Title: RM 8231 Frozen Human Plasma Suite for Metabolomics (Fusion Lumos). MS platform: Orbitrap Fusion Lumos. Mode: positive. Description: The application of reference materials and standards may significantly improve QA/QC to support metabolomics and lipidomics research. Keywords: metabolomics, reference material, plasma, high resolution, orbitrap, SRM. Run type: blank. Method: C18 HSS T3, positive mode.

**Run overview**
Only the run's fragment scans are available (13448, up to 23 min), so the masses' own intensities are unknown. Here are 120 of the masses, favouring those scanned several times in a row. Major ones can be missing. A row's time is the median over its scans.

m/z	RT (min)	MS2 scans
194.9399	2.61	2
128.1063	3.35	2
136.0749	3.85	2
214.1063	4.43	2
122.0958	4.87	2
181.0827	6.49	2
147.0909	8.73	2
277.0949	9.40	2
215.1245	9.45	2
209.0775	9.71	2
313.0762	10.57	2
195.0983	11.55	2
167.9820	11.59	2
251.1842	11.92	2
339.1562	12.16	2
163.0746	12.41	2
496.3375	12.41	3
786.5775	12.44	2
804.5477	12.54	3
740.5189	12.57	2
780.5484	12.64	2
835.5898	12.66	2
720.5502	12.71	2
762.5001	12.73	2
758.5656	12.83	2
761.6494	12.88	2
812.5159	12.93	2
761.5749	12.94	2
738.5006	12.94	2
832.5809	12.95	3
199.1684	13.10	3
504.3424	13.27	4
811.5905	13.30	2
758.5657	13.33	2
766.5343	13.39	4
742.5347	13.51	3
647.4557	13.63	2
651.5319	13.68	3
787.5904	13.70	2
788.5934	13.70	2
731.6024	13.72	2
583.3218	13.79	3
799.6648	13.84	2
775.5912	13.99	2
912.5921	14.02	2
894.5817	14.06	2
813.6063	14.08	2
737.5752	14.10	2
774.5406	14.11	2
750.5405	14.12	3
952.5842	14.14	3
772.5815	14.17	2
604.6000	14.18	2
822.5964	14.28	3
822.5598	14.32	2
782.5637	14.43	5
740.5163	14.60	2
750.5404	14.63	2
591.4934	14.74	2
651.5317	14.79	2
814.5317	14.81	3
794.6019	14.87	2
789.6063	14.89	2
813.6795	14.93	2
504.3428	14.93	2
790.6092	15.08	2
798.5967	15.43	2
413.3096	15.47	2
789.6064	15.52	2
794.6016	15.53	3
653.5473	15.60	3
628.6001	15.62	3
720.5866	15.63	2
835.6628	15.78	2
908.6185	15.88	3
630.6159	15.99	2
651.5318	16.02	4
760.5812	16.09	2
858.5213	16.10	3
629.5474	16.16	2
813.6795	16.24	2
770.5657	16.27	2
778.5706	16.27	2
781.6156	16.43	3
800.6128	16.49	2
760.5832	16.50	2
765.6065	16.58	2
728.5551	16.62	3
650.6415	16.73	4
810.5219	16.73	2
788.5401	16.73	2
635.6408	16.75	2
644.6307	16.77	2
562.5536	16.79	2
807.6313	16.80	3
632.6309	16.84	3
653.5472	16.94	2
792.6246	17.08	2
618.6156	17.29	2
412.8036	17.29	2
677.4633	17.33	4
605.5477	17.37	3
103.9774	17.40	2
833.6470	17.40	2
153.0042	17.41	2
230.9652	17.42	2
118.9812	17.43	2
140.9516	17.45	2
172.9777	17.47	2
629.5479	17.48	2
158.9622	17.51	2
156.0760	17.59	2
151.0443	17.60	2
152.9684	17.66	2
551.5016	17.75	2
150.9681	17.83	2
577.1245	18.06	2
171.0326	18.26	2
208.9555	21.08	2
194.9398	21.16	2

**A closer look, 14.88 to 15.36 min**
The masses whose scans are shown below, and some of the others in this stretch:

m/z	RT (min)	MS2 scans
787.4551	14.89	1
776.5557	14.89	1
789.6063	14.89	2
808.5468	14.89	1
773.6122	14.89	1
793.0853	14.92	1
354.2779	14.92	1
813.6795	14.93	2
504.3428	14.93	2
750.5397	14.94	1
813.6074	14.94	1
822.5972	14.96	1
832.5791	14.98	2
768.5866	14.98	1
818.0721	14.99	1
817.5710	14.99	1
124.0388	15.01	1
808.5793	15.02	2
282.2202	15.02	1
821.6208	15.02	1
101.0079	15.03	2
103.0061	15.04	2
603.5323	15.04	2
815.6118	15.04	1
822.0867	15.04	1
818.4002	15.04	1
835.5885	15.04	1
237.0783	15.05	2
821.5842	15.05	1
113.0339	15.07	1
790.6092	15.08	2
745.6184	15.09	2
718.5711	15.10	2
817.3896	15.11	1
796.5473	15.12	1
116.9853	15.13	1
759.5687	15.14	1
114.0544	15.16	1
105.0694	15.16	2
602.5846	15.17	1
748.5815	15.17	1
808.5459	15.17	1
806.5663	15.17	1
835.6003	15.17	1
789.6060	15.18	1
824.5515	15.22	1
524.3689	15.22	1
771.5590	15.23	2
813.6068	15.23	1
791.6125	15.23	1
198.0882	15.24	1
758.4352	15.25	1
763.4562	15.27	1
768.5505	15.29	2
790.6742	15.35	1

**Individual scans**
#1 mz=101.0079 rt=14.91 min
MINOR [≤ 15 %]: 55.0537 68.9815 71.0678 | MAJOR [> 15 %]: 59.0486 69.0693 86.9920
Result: Probably not a sample metabolite as such: magnesium adduct ion, MgC2H5O3+. A better scan would help confirm this. Confidence 0.74.

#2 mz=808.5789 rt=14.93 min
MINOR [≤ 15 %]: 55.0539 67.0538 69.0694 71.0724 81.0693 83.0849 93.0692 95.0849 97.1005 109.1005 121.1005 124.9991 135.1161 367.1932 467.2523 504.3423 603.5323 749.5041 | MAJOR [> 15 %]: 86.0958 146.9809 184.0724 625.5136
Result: Tentative composition C44H84NNaO8P+. Confidence 0.77.
Fragment ions:
  55.0539: C4H7+
  67.0538: C5H7+
  69.0694: C5H9+
  81.0693: C6H9+
  83.0849: C6H11+
  86.0958: C5H12N+
  95.0849: C7H11+
  97.1005: C7H13+
  109.1005: C8H13+
  121.1005: C9H13+
  135.1161: C10H15+
  146.9809: C2H5NaO4P+
  749.5041: C41H75NaO8P+ (C3H9N lost)

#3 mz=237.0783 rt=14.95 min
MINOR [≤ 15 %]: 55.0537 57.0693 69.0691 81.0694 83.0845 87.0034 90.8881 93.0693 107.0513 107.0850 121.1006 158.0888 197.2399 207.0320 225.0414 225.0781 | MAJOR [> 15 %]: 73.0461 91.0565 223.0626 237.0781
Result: Likely siloxane background ion. Confidence 0.95.

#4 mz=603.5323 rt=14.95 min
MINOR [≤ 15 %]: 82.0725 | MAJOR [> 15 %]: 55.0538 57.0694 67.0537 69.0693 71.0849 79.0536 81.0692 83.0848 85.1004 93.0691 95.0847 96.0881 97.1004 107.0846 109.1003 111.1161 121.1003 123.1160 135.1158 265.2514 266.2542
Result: The ion is C39H71O4+. Confidence 1.00. Likely class: Glycerolipids.
Fragment ions:
  55.0538: C4H7+
  57.0694: C4H9+
  67.0537: C5H7+
  69.0693: C5H9+
  71.0849: C5H11+
  79.0536: C6H7+
  81.0692: C6H9+
  83.0848: C6H11+
  85.1004: C6H13+
  93.0691: C7H9+
  95.0847: C7H11+
  97.1004: C7H13+
  107.0846: C8H11+
  109.1003: C8H13+
  111.1161: C8H15+
  121.1003: C9H13+
  123.1160: C9H15+
  135.1158: C10H15+
  265.2514: C18H33O+

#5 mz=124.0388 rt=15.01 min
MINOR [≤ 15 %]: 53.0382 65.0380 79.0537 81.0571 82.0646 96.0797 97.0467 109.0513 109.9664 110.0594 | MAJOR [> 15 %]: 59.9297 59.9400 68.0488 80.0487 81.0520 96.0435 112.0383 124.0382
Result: C6H6NO2+; most likely C6H5NO2 as [M+H]+. No structure assigned.

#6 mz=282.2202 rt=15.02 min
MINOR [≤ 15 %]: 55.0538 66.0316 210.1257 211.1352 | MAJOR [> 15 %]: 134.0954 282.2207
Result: C20H28N+; most likely C20H27N as [M+H]+. No structure assigned. Confidence 0.83.
Fragment ions:
  55.0538: C4H7+
  134.0954: C9H12N+ (C11H16 lost)
  210.1257: C15H16N+ (C5H12 lost)
  282.2207: precursor
Possible structures for C20H27N [M+H]+ (probability):
  DBDPA, CC(C)(C)c1ccc(Nc2ccc(C(C)(C)C)cc2)cc1, p=40%
  N-phenyl-4-(2,4,4-trimethylpentan-2-yl)aniline, CC(C)(C)CC(C)(C)c1ccc(Nc2ccccc2)cc1, p=20%
  something else, p=40%

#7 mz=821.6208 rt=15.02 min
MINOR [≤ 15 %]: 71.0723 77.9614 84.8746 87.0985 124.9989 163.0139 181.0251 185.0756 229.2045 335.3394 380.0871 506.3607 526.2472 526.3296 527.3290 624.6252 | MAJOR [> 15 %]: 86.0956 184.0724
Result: Probably PC O-40:6, C48H86NO7P, as [M+H]+. The selected precursor is its M+1 isotope peak. Confidence 0.70.

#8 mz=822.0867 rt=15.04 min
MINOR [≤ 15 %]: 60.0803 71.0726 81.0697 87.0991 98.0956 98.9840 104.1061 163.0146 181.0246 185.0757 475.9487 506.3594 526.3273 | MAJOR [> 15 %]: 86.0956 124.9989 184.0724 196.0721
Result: Small ions: 98.0956 C6H12N+, 86.0956 C5H12N+.

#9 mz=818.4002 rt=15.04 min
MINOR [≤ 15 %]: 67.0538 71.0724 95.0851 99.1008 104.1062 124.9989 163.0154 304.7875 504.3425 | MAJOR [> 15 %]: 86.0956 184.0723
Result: Small ions: 104.1062 C5H14NO+, 95.0851 C7H11+, 86.0956 C5H12N+, 67.0538 C5H7+.

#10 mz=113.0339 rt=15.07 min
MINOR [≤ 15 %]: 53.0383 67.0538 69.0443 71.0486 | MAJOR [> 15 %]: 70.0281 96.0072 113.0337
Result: [M+H]+ of C4H4N2O2; probably Uracil, O=c1cc[nH]c(=O)[nH]1 or a near isomer. Confidence 0.80. Likely class: Diazines.
Fragment ions:
  69.0443: C3H5N2+ (CO2 lost)
  70.0281: C3H4NO+ (HNCO lost)
  96.0072: C4H2NO2+ (NH3 lost)
  113.0337: precursor
Possible structures for C4H4N2O2 [M+H]+ (probability):
  Uracil, O=c1cc[nH]c(=O)[nH]1, p=40%
  something else, p=60%

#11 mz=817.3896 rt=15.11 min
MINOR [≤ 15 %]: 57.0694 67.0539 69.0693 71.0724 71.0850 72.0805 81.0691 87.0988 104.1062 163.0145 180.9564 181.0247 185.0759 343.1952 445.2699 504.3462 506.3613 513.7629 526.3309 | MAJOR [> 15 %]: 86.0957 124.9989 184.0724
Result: Small ions: 104.1062 C5H14NO+, 86.0957 C5H12N+, 81.0691 C6H9+, 69.0693 C5H9+, 57.0694 C4H9+.

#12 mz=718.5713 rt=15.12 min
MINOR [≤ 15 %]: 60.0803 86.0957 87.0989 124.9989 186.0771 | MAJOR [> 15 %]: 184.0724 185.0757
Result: Lipid: PC O-32:1 (C40H80NO7P, [M+H]+). Sum composition; the individual chains are not resolved.
Fragment ions:
  86.0957: C5H12N+
  124.9989: C2H6O4P+
  184.0724: C5H15NO4P+

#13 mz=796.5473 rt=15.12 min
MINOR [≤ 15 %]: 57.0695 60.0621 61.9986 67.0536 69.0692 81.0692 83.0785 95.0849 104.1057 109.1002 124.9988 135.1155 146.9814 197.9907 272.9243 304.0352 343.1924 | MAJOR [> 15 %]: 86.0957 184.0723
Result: Tentative composition C44H79NO9P+. Confidence 0.51.
Fragment ions:
  57.0695: C4H9+
  67.0536: C5H7+
  69.0692: C5H9+
  81.0692: C6H9+
  86.0957: C5H12N+
  95.0849: C7H11+
  104.1057: C5H14NO+
  109.1002: C8H13+
  124.9988: C2H6O4P+
  135.1155: C10H15+
  184.0723: C5H15NO4P+
  304.0352: C14H11NO5P+

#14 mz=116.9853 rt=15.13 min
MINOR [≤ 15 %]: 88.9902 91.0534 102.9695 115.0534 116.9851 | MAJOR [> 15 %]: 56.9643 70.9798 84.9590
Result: Likely inorganic or metal-containing ion. Confidence 0.80.

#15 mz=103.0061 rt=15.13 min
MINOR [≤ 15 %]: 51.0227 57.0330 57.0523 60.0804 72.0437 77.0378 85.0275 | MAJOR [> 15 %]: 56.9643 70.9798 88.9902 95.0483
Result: Probably not a sample metabolite as such: calcium adduct ion, CaC2H7O2+. Confidence 0.65.

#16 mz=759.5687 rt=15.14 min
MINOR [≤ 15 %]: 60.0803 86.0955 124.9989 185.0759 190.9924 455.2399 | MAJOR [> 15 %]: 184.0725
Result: Tentatively the lipid PC 34:2 (C42H80NO8P, [M+H]+). The selected precursor is its M+1 isotope peak. Confidence 0.50.

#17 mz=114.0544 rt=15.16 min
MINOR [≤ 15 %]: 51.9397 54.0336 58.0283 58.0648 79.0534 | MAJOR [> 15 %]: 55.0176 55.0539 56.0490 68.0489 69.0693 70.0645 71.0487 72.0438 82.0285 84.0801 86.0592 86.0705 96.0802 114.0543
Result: C5H8NO2+; most likely C5H7NO2 as [M+H]+. No structure assigned. Confidence 0.85.
Fragment ions:
  54.0336: C3H4N+ (C2H4O2 lost)
  55.0176: C3H3O+ (C2H5NO lost)
  55.0539: C4H7+ (CHNO2 lost)
  56.0490: C3H6N+ (C2H2O2 lost)
  58.0283: C2H4NO+ (C3H4O lost)
  58.0648: C3H8N+ (C2O2 lost)
  68.0489: C4H6N+ (CH2O2 lost)
  70.0645: C4H8N+ (CO2 lost)
  71.0487: C4H7O+ (HNCO lost)
  72.0438: C3H6NO+ (C2H2O lost)
  82.0285: C4H4NO+ (CH4O lost)
  86.0592: C4H8NO+ (CO lost)
  114.0543: precursor

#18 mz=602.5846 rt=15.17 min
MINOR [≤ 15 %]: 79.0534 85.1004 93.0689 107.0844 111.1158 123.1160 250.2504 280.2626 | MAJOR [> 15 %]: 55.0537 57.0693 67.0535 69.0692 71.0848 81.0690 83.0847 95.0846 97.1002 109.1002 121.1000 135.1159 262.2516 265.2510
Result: C40H76NO2+; most likely C40H77NO3 as [M+H-H2O]+. No structure assigned. Confidence 0.85.
Fragment ions:
  55.0537: C4H7+
  57.0693: C4H9+
  67.0535: C5H7+
  69.0692: C5H9+
  71.0848: C5H11+
  79.0534: C6H7+
  81.0690: C6H9+
  83.0847: C6H11+
  85.1004: C6H13+
  93.0689: C7H9+
  95.0846: C7H11+
  97.1002: C7H13+
  107.0844: C8H11+
  109.1002: C8H13+
  111.1158: C8H15+
  121.1000: C9H13+
  123.1160: C9H15+
  135.1159: C10H15+
  250.2504: C17H32N+
  262.2516: C18H32N+
  265.2510: C18H33O+
  280.2626: C18H34NO+

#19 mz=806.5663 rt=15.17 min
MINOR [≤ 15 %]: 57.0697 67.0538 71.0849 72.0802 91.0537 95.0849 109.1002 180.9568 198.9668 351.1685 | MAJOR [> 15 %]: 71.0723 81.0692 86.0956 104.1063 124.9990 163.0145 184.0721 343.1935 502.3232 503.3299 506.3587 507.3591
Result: Probably PC 38:5;O, C46H82NO9P, as [M+H-H2O]+. Confidence 0.82.
Fragment ions:
  57.0697: C4H9+
  67.0538: C5H7+
  71.0849: C5H11+
  72.0802: C4H10N+
  81.0692: C6H9+
  86.0956: C5H12N+
  91.0537: C7H7+
  95.0849: C7H11+
  104.1063: C5H14NO+
  109.1002: C8H13+
  124.9990: C2H6O4P+
  163.0145: C5H8O4P+
  184.0721: C5H15NO4P+
  351.1685: C19H28O4P+
  502.3232: C26H49NO6P+
  506.3587: C26H53NO6P+

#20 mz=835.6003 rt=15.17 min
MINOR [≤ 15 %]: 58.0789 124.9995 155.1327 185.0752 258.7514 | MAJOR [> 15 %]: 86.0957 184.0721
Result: Probably PC 40:6, C48H84NO8P, as [M+H]+. The selected precursor is its M+1 isotope peak. Confidence 0.73.

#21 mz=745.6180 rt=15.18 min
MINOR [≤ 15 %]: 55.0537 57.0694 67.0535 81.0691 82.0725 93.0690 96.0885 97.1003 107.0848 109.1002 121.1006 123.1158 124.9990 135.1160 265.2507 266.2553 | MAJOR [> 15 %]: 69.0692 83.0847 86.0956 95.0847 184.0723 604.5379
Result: Level 3: SM 37:1;O2 | C42H85N2O6P | [M+H]+. Only the total of carbons and double bonds is known.
Fragment ions:
  55.0537: C4H7+
  57.0694: C4H9+
  67.0535: C5H7+
  69.0692: C5H9+
  81.0691: C6H9+
  83.0847: C6H11+
  86.0956: C5H12N+
  93.0690: C7H9+
  95.0847: C7H11+
  97.1003: C7H13+
  107.0848: C8H11+
  109.1002: C8H13+
  121.1006: C9H13+
  123.1158: C9H15+
  124.9990: C2H6O4P+
  135.1160: C10H15+
  184.0723: C5H15NO4P+
  265.2507: C18H33O+
  604.5379: C35H75NO4P+ (C7H11NO2 lost)

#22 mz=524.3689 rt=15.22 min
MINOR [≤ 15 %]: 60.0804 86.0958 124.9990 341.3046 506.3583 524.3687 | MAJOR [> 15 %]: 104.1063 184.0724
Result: LPC 18:0, C26H54NO7P, [M+H]+; lysophosphatidylcholine by its class-specific fragments.
Fragment ions:
  60.0804: C3H10N+
  86.0958: C5H12N+
  104.1063: C5H14NO+
  184.0724: C5H15NO4P+
  506.3583: C26H53NO6P+ (H2O lost)
  524.3687: precursor

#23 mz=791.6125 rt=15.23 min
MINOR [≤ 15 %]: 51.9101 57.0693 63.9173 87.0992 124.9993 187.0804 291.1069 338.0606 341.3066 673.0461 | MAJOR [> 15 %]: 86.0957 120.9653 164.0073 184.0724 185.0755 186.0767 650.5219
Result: Small ions: 86.0957 C5H12N+, 57.0693 C4H9+.

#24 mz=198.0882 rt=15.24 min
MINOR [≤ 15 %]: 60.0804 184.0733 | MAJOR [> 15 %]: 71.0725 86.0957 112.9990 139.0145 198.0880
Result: The ion is C6H17NO4P+. Confidence 1.00.
Fragment ions:
  60.0804: C3H10N+ (C3H7O4P lost)
  86.0957: C5H12N+ (CH5O4P lost)
  112.9990: CH6O4P+ (C5H11N lost)
  139.0145: C3H8O4P+ (C3H9N lost)
  198.0880: precursor

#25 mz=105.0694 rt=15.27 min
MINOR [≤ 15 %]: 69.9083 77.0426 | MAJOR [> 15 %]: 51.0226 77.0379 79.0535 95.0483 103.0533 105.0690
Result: The ion is C8H9+.

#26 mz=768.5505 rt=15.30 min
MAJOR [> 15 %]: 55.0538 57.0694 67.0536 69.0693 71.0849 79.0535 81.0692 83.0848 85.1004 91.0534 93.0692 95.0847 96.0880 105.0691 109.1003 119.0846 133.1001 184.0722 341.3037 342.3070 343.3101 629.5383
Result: The ion is C43H79NO8P+. Confidence 0.90. Likely class: Glycerophospholipids.
Fragment ions:
  55.0538: C4H7+
  57.0694: C4H9+
  67.0536: C5H7+
  69.0693: C5H9+
  71.0849: C5H11+
  79.0535: C6H7+
  81.0692: C6H9+
  83.0848: C6H11+
  85.1004: C6H13+
  91.0534: C7H7+
  93.0692: C7H9+
  95.0847: C7H11+
  105.0691: C8H9+
  109.1003: C8H13+
  119.0846: C9H11+
  133.1001: C10H13+
  184.0722: C5H15NO4P+
  341.3037: C21H41O3+

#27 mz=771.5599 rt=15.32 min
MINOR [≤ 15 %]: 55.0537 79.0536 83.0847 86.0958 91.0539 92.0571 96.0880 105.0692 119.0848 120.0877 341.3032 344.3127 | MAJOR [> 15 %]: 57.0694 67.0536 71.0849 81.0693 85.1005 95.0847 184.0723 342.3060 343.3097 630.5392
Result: Tentative composition C42H80N2O8P+. A better scan would help confirm this. Confidence 0.73.
Fragment ions:
  55.0537: C4H7+
  57.0694: C4H9+
  67.0536: C5H7+
  71.0849: C5H11+
  79.0536: C6H7+
  81.0693: C6H9+
  83.0847: C6H11+
  85.1005: C6H13+
  86.0958: C5H12N+
  91.0539: C7H7+
  95.0847: C7H11+
  105.0692: C8H9+
  119.0848: C9H11+
  184.0723: C5H15NO4P+
  341.3032: C21H41O3+
  344.3127: C20H42NO3+
  630.5392: C40H72NO4+ (C2H8NO4P lost)

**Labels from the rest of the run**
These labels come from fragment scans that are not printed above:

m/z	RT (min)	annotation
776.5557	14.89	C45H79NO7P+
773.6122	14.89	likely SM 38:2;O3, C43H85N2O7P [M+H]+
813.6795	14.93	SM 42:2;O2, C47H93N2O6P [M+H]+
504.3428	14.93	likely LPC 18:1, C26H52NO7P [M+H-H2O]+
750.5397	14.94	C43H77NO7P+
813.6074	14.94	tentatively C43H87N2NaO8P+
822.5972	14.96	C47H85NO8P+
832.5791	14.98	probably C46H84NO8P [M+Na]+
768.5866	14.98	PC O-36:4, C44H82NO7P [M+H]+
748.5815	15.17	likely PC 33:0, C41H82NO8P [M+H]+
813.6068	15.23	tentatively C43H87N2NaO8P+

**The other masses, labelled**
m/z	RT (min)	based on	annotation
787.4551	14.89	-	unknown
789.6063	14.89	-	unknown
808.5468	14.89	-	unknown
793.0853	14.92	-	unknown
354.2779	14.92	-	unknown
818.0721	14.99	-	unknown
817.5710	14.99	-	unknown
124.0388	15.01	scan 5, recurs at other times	probably C6H5NO2 [M+H]+ (perhaps background, or a peak's tail)
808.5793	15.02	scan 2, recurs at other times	tentatively C44H84NNaO8P+ (perhaps background, or a peak's tail)
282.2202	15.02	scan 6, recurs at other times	probably C20H27N [M+H]+ (perhaps background, or a peak's tail)
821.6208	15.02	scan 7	perhaps an isotope peak of C48H87NO7P+
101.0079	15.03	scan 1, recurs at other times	probably a magnesium adduct ion (perhaps background, or a peak's tail)
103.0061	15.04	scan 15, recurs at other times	probably a calcium adduct ion (perhaps background, or a peak's tail)
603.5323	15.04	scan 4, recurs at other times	C39H71O4+ (perhaps background, or a peak's tail)
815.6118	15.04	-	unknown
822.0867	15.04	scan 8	unknown
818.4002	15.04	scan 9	unknown
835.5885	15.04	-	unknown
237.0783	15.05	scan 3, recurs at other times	probably a siloxane background ion (perhaps background, or a peak's tail)
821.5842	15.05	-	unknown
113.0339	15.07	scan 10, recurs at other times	likely Uracil or an isomer, C4H4N2O2 [M+H]+ (perhaps background, or a peak's tail)
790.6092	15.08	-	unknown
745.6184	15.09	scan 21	SM 37:1;O2, C42H85N2O6P [M+H]+
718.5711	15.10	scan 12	PC O-32:1, C40H80NO7P [M+H]+
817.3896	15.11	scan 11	unknown
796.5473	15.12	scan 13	tentatively C44H79NO9P+
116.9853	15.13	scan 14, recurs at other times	probably an inorganic or metal-containing ion (perhaps background, or a peak's tail)
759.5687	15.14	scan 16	perhaps an isotope peak of C42H81NO8P+
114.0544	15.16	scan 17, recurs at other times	probably C5H7NO2 [M+H]+ (perhaps background, or a peak's tail)
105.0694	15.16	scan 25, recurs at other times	probably C8H9+ (perhaps background, or a peak's tail)
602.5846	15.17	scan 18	probably C40H77NO3 [M+H-H2O]+
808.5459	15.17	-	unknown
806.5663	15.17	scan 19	likely PC 38:5;O, C46H82NO9P [M+H-H2O]+
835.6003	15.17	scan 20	perhaps an isotope peak of C48H85NO8P+
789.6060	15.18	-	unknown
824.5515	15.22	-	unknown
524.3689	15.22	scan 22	LPC 18:0, C26H54NO7P [M+H]+
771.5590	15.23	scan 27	tentatively C42H80N2O8P+
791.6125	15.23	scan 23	unknown
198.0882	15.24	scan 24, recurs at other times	C6H17NO4P+ (perhaps background, or a peak's tail)
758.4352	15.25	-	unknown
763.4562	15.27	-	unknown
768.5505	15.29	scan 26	C43H79NO8P+
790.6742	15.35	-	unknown